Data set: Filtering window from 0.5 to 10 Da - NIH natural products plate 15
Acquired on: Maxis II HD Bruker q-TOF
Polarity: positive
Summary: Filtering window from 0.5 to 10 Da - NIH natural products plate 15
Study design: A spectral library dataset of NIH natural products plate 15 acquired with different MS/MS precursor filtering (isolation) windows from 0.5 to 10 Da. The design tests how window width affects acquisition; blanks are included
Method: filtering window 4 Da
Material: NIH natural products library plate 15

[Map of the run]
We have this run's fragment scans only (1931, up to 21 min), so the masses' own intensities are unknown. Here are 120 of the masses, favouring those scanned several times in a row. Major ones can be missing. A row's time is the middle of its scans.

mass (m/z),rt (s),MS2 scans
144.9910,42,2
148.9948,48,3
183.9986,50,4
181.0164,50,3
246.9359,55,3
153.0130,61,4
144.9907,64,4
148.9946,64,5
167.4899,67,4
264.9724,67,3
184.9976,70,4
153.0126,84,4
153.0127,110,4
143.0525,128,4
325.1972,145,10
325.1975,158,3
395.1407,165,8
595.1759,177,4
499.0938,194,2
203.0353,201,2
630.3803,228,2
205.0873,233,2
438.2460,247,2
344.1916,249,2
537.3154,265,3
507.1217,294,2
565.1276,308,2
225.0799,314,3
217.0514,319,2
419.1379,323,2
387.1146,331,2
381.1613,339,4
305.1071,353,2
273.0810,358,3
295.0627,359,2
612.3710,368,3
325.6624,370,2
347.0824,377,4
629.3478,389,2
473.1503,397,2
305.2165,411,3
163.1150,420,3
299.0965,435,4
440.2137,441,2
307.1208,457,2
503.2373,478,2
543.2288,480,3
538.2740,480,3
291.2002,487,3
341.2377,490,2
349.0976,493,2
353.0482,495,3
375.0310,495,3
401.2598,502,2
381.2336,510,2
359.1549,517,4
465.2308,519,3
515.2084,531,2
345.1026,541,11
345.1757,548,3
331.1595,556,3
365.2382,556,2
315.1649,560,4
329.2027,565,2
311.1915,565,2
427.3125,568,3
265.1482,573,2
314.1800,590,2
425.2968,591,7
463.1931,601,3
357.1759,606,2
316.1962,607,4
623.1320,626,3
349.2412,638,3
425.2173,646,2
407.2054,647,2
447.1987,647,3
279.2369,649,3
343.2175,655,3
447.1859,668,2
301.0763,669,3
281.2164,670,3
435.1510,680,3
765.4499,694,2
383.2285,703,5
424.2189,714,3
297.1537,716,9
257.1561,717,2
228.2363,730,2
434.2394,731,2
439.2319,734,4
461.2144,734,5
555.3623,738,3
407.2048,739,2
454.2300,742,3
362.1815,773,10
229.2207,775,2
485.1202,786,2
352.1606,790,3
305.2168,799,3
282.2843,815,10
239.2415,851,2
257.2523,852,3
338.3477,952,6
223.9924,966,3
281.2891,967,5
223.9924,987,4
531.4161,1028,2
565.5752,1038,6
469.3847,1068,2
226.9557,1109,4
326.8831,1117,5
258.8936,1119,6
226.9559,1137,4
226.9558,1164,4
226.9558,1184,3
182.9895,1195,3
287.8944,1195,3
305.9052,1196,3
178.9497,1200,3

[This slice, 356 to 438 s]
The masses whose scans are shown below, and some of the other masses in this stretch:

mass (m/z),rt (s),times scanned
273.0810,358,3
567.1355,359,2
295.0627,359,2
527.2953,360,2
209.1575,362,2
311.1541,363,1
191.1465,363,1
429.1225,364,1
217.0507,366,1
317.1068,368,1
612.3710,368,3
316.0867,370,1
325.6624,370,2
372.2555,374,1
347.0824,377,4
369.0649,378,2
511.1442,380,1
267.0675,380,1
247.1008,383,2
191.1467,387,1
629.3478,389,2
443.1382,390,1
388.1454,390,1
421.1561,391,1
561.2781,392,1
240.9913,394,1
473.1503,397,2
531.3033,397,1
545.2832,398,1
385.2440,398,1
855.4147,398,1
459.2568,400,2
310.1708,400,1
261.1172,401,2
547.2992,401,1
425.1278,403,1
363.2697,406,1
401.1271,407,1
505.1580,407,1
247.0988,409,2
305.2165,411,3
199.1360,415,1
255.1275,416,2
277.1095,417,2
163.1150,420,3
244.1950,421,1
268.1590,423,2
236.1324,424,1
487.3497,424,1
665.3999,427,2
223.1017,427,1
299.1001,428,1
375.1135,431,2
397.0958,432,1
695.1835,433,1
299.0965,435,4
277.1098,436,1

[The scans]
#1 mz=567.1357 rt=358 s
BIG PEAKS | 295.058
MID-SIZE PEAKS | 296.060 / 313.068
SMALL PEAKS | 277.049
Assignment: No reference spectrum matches. Formula candidates: C23H28NaO15+ 0.30; C18H32O18P+ 0.09.

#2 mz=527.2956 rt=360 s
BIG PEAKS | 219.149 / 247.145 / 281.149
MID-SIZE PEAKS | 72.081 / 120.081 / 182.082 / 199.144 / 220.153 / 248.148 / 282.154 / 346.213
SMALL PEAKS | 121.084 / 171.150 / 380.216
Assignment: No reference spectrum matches. No formula scored well. By mass alone: 120.081 C8H10N+, 72.081 C4H10N+. Possible markers: 120.081 (phenylalanine immonium).

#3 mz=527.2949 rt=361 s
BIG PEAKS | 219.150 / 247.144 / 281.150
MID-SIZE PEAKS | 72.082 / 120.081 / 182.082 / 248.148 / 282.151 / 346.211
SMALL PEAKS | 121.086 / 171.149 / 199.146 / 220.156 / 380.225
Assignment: Tentatively Bilaid B, CC(C)C(NC(=O)C(N)Cc1ccccc1)C(=O)NC(C(=O)NC(Cc1ccc(O)cc1)C(=O)O)C(C)C or a related isomer (C28H38N4O6, [M+H]+). Class: Carboxylic acids and derivatives.

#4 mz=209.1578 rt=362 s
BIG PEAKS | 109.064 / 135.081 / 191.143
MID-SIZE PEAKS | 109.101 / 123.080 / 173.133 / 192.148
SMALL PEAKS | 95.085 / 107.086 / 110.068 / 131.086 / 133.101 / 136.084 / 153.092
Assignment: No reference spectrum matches. No formula scored well.

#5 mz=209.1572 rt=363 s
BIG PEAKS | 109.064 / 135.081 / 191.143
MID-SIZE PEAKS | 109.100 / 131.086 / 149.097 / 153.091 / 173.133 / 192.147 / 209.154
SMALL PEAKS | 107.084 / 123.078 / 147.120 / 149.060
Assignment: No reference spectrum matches. No formula scored well.

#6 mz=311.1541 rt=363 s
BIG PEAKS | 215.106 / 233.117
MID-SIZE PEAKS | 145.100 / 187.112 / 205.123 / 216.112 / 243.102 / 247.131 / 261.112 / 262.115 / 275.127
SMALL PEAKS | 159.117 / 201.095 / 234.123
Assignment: Reads as calcium adduct ion (CaC15H27O4+).

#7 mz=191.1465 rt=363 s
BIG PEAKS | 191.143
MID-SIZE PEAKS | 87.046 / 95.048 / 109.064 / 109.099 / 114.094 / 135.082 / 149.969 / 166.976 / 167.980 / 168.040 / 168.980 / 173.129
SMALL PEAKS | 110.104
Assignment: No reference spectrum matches. No formula scored well.

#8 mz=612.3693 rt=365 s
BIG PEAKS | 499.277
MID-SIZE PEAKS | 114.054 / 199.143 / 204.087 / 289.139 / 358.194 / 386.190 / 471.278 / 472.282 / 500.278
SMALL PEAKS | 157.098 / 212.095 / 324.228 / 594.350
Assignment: [M+H]+ of C29H49N5O9; probably Destruxin Ed1, CCC(C)C1NC(=O)C2CCCN2C(=O)C(CC(O)CO)OC(=O)CCNC(=O)C(C)N(C)C(=O)C(C(C)C)N(C)C1=O or a near isomer. Class: Peptidomimetics.

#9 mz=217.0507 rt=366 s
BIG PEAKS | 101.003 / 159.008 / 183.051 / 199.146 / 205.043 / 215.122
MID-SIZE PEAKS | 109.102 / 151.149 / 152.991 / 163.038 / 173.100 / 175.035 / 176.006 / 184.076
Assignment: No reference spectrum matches. No formula scored well.

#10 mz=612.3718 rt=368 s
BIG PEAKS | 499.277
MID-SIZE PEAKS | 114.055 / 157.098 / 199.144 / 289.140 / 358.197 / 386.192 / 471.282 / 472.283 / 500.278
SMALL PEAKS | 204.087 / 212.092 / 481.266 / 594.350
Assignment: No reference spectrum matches. No formula scored well. By mass alone: 114.055 C5H8NO2+.

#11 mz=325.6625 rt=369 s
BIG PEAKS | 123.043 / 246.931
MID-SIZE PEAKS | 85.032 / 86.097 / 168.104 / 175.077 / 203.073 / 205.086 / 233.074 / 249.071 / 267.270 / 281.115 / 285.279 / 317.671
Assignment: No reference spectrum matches. No formula scored well. By mass alone: 86.097 C5H12N+. Possible markers: 86.097 (leucine or isoleucine immonium).

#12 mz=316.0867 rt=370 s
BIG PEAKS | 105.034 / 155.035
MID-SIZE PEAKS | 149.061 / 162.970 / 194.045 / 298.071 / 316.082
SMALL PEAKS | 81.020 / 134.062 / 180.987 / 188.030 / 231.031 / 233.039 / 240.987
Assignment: Best ion formula, uncertain: C16H14NO6+.

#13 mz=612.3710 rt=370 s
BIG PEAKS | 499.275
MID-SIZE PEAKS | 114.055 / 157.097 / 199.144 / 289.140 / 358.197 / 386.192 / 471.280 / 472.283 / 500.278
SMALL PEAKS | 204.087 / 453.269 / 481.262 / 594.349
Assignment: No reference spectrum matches. No formula scored well. By mass alone: 114.055 C5H8NO2+.

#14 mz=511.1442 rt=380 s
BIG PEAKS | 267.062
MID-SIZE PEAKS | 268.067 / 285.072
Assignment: Best ion formula, uncertain: C28H24NaO8+.

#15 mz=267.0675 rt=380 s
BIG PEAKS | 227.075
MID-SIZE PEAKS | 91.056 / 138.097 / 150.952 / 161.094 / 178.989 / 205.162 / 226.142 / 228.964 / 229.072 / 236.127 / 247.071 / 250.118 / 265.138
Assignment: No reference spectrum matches. No formula scored well.

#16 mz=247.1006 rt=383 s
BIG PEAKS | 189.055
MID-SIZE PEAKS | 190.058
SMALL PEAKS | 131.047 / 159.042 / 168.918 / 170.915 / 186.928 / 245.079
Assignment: C14H15O4+; most likely C14H14O4 as [M+H]+. No structure assigned.
Structure candidates for C14H14O4 [M+H]+, most likely first:
- 0.24 Diallyl phthalate, C=CCOC(=O)c1ccccc1C(=O)OCC=C
- 0.03 bis(prop-2-enyl) benzene-1,4-dicarboxylate, C=CCOC(=O)c1ccc(C(=O)OCC=C)cc1
- 0.73 other

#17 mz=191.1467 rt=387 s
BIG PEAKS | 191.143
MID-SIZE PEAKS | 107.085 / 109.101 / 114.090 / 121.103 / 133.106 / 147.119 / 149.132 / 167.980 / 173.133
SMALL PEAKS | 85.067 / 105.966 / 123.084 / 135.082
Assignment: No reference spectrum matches. No formula scored well. Neutral losses: C5H8 to 123.084.

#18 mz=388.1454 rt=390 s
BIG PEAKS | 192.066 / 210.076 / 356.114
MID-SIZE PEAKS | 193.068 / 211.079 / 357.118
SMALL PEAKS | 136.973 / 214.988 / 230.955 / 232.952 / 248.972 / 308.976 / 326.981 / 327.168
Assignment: [M+H]+ of C20H21NO7; best candidate, uncertain: CC=Cc1[nH]cc(C(=O)c2c(OC)cc(OC)cc2C(=O)OC)c(=O)c1OC.
Structure candidates for C20H21NO7 [M+H]+, most likely first:
- 0.56 CC=Cc1[nH]cc(C(=O)c2c(OC)cc(OC)cc2C(=O)OC)c(=O)c1OC
- 0.44 other

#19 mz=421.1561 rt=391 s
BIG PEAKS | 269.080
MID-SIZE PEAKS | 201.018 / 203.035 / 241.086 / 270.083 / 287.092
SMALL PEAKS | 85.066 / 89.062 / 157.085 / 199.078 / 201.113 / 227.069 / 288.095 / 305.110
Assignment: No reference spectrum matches. Formula candidates: C19H25N4O5S+ 0.21. By mass alone: 85.066 C5H9O+.

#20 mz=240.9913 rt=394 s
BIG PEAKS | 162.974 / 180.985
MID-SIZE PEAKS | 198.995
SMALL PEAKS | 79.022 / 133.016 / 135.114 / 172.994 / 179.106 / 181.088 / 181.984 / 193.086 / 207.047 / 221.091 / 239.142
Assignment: Reads as inorganic or metal-containing ion. This scan alone may not settle the call.

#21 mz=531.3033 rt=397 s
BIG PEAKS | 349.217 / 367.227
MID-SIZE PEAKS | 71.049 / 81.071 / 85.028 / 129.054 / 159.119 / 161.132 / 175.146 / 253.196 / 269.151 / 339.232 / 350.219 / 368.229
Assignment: [M+H]+ of C30H42O8; probably Proscillaridin, CC1OC(OC2C=C3CCC4C(CCC5(C)C(c6ccc(=O)oc6)CCC45O)C3(C)CC2)C(O)C(O)C1O or a near isomer. Class: Steroids and steroid derivatives.
Structure candidates, most likely first:
- 0.49 Proscillaridin, CC1OC(OC2C=C3CCC4C(CCC5(C)C(c6ccc(=O)oc6)CCC45O)C3(C)CC2)C(O)C(O)C1O as [M+H]+
- 0.11 CC1OC(OC2CCC3(C)C4CCC5(C)C(c6ccc(=O)oc6)CCC5(O)C4CCC3(O)C2)C(O)C(O)C1O as [M+H-H2O]+
- 0.10 CC1OC(OC2CCC=C3CCC4C(CCC5(C)C(c6ccc(=O)oc6)CCC45O)C32C)C(O)C(O)C1O as [M+H]+
- 0.06 CC1OC(OC2C=C3CCC4C(CCC5(C)C6CCC45OC=C6C=CC(=O)O)C3(C)CC2)C(O)C(O)C1O as [M+H]+
- 0.24 other

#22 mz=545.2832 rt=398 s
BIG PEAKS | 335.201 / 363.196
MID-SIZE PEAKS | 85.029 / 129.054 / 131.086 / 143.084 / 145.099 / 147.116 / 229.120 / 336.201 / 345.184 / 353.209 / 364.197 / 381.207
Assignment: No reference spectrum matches. No formula scored well. By mass alone: 131.086 C10H11+, 85.029 C4H5O2+.

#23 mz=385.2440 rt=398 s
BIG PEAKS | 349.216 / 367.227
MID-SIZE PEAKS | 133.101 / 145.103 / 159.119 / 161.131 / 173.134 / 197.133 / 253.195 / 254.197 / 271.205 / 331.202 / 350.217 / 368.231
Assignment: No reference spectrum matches. No formula scored well. By mass alone: 173.134 C13H17+, 133.101 C10H13+.

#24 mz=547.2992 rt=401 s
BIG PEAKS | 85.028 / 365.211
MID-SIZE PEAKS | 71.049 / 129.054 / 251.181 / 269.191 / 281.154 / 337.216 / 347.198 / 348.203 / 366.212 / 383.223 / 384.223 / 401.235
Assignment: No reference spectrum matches. No formula scored well. By mass alone: 85.028 C4H5O2+.

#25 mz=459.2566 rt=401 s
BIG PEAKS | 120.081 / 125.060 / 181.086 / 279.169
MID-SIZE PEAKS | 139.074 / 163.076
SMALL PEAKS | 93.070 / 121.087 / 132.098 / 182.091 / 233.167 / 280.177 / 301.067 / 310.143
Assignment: Best ion formula, uncertain: C25H35N2O6+.

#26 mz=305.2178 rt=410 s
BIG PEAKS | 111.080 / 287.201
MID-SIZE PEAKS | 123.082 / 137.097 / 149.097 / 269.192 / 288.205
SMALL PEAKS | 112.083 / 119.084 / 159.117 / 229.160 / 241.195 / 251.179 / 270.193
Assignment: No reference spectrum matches. No formula scored well.

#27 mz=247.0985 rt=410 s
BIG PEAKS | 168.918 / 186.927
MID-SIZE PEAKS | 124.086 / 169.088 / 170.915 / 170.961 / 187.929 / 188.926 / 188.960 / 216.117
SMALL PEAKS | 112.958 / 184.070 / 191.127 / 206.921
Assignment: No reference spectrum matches. No formula scored well.

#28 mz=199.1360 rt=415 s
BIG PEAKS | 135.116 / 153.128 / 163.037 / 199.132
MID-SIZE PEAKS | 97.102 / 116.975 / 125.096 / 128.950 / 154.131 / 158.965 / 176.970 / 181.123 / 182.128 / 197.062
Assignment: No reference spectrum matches. No formula scored well.

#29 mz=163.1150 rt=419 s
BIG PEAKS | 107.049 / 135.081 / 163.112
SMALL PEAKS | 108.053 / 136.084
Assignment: C11H15O+; most likely C11H14O as [M+H]+. No structure assigned.

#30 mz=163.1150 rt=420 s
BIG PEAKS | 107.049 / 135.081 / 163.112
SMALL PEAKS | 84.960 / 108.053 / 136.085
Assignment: C11H15O+; most likely C11H14O as [M+H]+. No structure assigned.

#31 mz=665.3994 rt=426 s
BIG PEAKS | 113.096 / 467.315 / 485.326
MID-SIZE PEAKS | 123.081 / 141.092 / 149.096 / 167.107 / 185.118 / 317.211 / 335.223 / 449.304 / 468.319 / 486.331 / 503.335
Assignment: Best ion formula, uncertain: C36H57O11+. This scan alone may not settle the call.

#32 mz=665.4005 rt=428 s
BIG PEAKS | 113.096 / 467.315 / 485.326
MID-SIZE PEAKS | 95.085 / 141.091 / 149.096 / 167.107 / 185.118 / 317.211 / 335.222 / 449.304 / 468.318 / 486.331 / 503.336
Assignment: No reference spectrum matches. No formula scored well. By mass alone: 95.085 C7H11+.

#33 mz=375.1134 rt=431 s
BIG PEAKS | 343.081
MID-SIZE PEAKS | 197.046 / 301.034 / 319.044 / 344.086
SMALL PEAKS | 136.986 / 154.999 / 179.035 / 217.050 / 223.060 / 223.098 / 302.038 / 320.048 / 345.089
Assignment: [M+H]+ of C19H18O8; best candidate, uncertain: penifupyrone, COC(=O)c1cc(OC)cc(OC)c1C(=O)c1coc2c1OC(C)CC2=O.
Structure candidates for C19H18O8 [M+H]+, most likely first:
- 0.56 penifupyrone, COC(=O)c1cc(OC)cc(OC)c1C(=O)c1coc2c1OC(C)CC2=O
- 0.08 Pinophilone B, COC(=O)c1cc(OC)cc(OC)c1C(=O)c1coc2c(c1=O)OC(C)C2
- 0.05 CC=Cc1cc(O)c(C(=O)c2c(OC)cc(OC)cc2C(=O)OC)c(=O)o1
- 0.31 other

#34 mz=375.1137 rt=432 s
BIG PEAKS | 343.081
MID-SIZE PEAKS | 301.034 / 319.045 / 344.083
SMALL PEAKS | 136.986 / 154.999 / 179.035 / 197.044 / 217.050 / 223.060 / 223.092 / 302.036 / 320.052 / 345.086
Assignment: [M+H]+ of C19H18O8; best candidate, uncertain: penifupyrone, COC(=O)c1cc(OC)cc(OC)c1C(=O)c1coc2c1OC(C)CC2=O.
Structure candidates for C19H18O8 [M+H]+, most likely first:
- 0.56 penifupyrone, COC(=O)c1cc(OC)cc(OC)c1C(=O)c1coc2c1OC(C)CC2=O
- 0.08 Pinophilone B, COC(=O)c1cc(OC)cc(OC)c1C(=O)c1coc2c(c1=O)OC(C)C2
- 0.05 CC=Cc1cc(O)c(C(=O)c2c(OC)cc(OC)cc2C(=O)OC)c(=O)o1
- 0.31 other

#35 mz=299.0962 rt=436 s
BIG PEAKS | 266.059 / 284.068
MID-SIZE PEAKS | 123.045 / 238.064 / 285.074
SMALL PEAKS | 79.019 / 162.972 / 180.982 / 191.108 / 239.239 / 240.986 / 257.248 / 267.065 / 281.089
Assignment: [M+H]+ of C17H14O5; probably 5-hydroxy-6,7-dimethoxyflavone, COc1cc2oc(-c3ccccc3)cc(=O)c2c(O)c1OC or a near isomer.
Structure candidates for C17H14O5 [M+H]+, most likely first:
- 0.42 5-hydroxy-6,7-dimethoxyflavone, COc1cc2oc(-c3ccccc3)cc(=O)c2c(O)c1OC
- 0.03 7-Hydroxy-5,6-Dimethoxyflavone, COc1c(O)cc2oc(-c3ccccc3)cc(=O)c2c1OC
- 0.55 other

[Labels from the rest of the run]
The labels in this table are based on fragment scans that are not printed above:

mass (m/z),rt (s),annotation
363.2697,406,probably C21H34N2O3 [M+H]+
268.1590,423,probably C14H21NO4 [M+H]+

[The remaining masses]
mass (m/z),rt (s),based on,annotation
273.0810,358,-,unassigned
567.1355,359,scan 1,unassigned
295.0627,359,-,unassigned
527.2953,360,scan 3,"tentatively Bilaid B or an isomer, C28H38N4O6 [M+H]+"
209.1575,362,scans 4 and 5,unassigned
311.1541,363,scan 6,probably a calcium adduct ion
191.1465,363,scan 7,unassigned
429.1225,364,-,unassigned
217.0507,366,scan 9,unassigned
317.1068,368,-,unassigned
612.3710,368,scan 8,"likely Destruxin Ed1 or an isomer, C29H49N5O9 [M+H]+"
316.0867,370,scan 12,tentatively C16H14NO6+
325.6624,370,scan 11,unassigned
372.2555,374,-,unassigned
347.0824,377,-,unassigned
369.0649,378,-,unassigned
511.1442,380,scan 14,tentatively C28H24NaO8+
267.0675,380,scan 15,unassigned
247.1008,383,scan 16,probably C14H14O4 [M+H]+
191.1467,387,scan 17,unassigned
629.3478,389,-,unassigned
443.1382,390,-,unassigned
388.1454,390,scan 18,"tentatively CC=Cc1[nH]cc(C(=O)c2c(OC)cc(OC)cc2C(=O)OC)c(=O)c1OC, C20H21NO7 [M+H]+"
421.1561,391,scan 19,unassigned
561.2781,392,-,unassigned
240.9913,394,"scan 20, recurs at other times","probably an inorganic or metal-containing ion (perhaps background, or a peak's tail)"
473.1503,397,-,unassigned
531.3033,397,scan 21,"likely Proscillaridin or an isomer, C30H42O8 [M+H]+"
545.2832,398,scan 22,unassigned
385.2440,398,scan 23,unassigned
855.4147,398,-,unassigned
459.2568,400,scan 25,tentatively C25H35N2O6+
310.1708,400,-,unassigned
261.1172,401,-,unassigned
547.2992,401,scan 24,unassigned
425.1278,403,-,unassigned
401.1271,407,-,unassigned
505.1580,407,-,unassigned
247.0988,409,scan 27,unassigned
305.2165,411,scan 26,unassigned
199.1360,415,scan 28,unassigned
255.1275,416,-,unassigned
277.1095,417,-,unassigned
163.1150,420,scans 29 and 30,probably C11H14O [M+H]+
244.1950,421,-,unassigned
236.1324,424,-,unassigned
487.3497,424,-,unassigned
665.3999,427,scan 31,tentatively C36H57O11+
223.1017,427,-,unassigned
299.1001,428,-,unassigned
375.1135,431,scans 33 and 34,"tentatively penifupyrone, C19H18O8 [M+H]+"
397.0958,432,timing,probably [M+Na]+ of the molecule that gives 375.1135 (tentatively penifupyrone)
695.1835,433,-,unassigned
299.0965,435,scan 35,"likely 5-hydroxy-6,7-dimethoxyflavone or an isomer, C17H14O5 [M+H]+"
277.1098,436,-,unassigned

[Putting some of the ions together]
- At 431 s, 2 masses probably come from one molecule, tentatively penifupyrone (C19H18O8): 375.1135 [M+H]+ and 397.0958 [M+Na]+.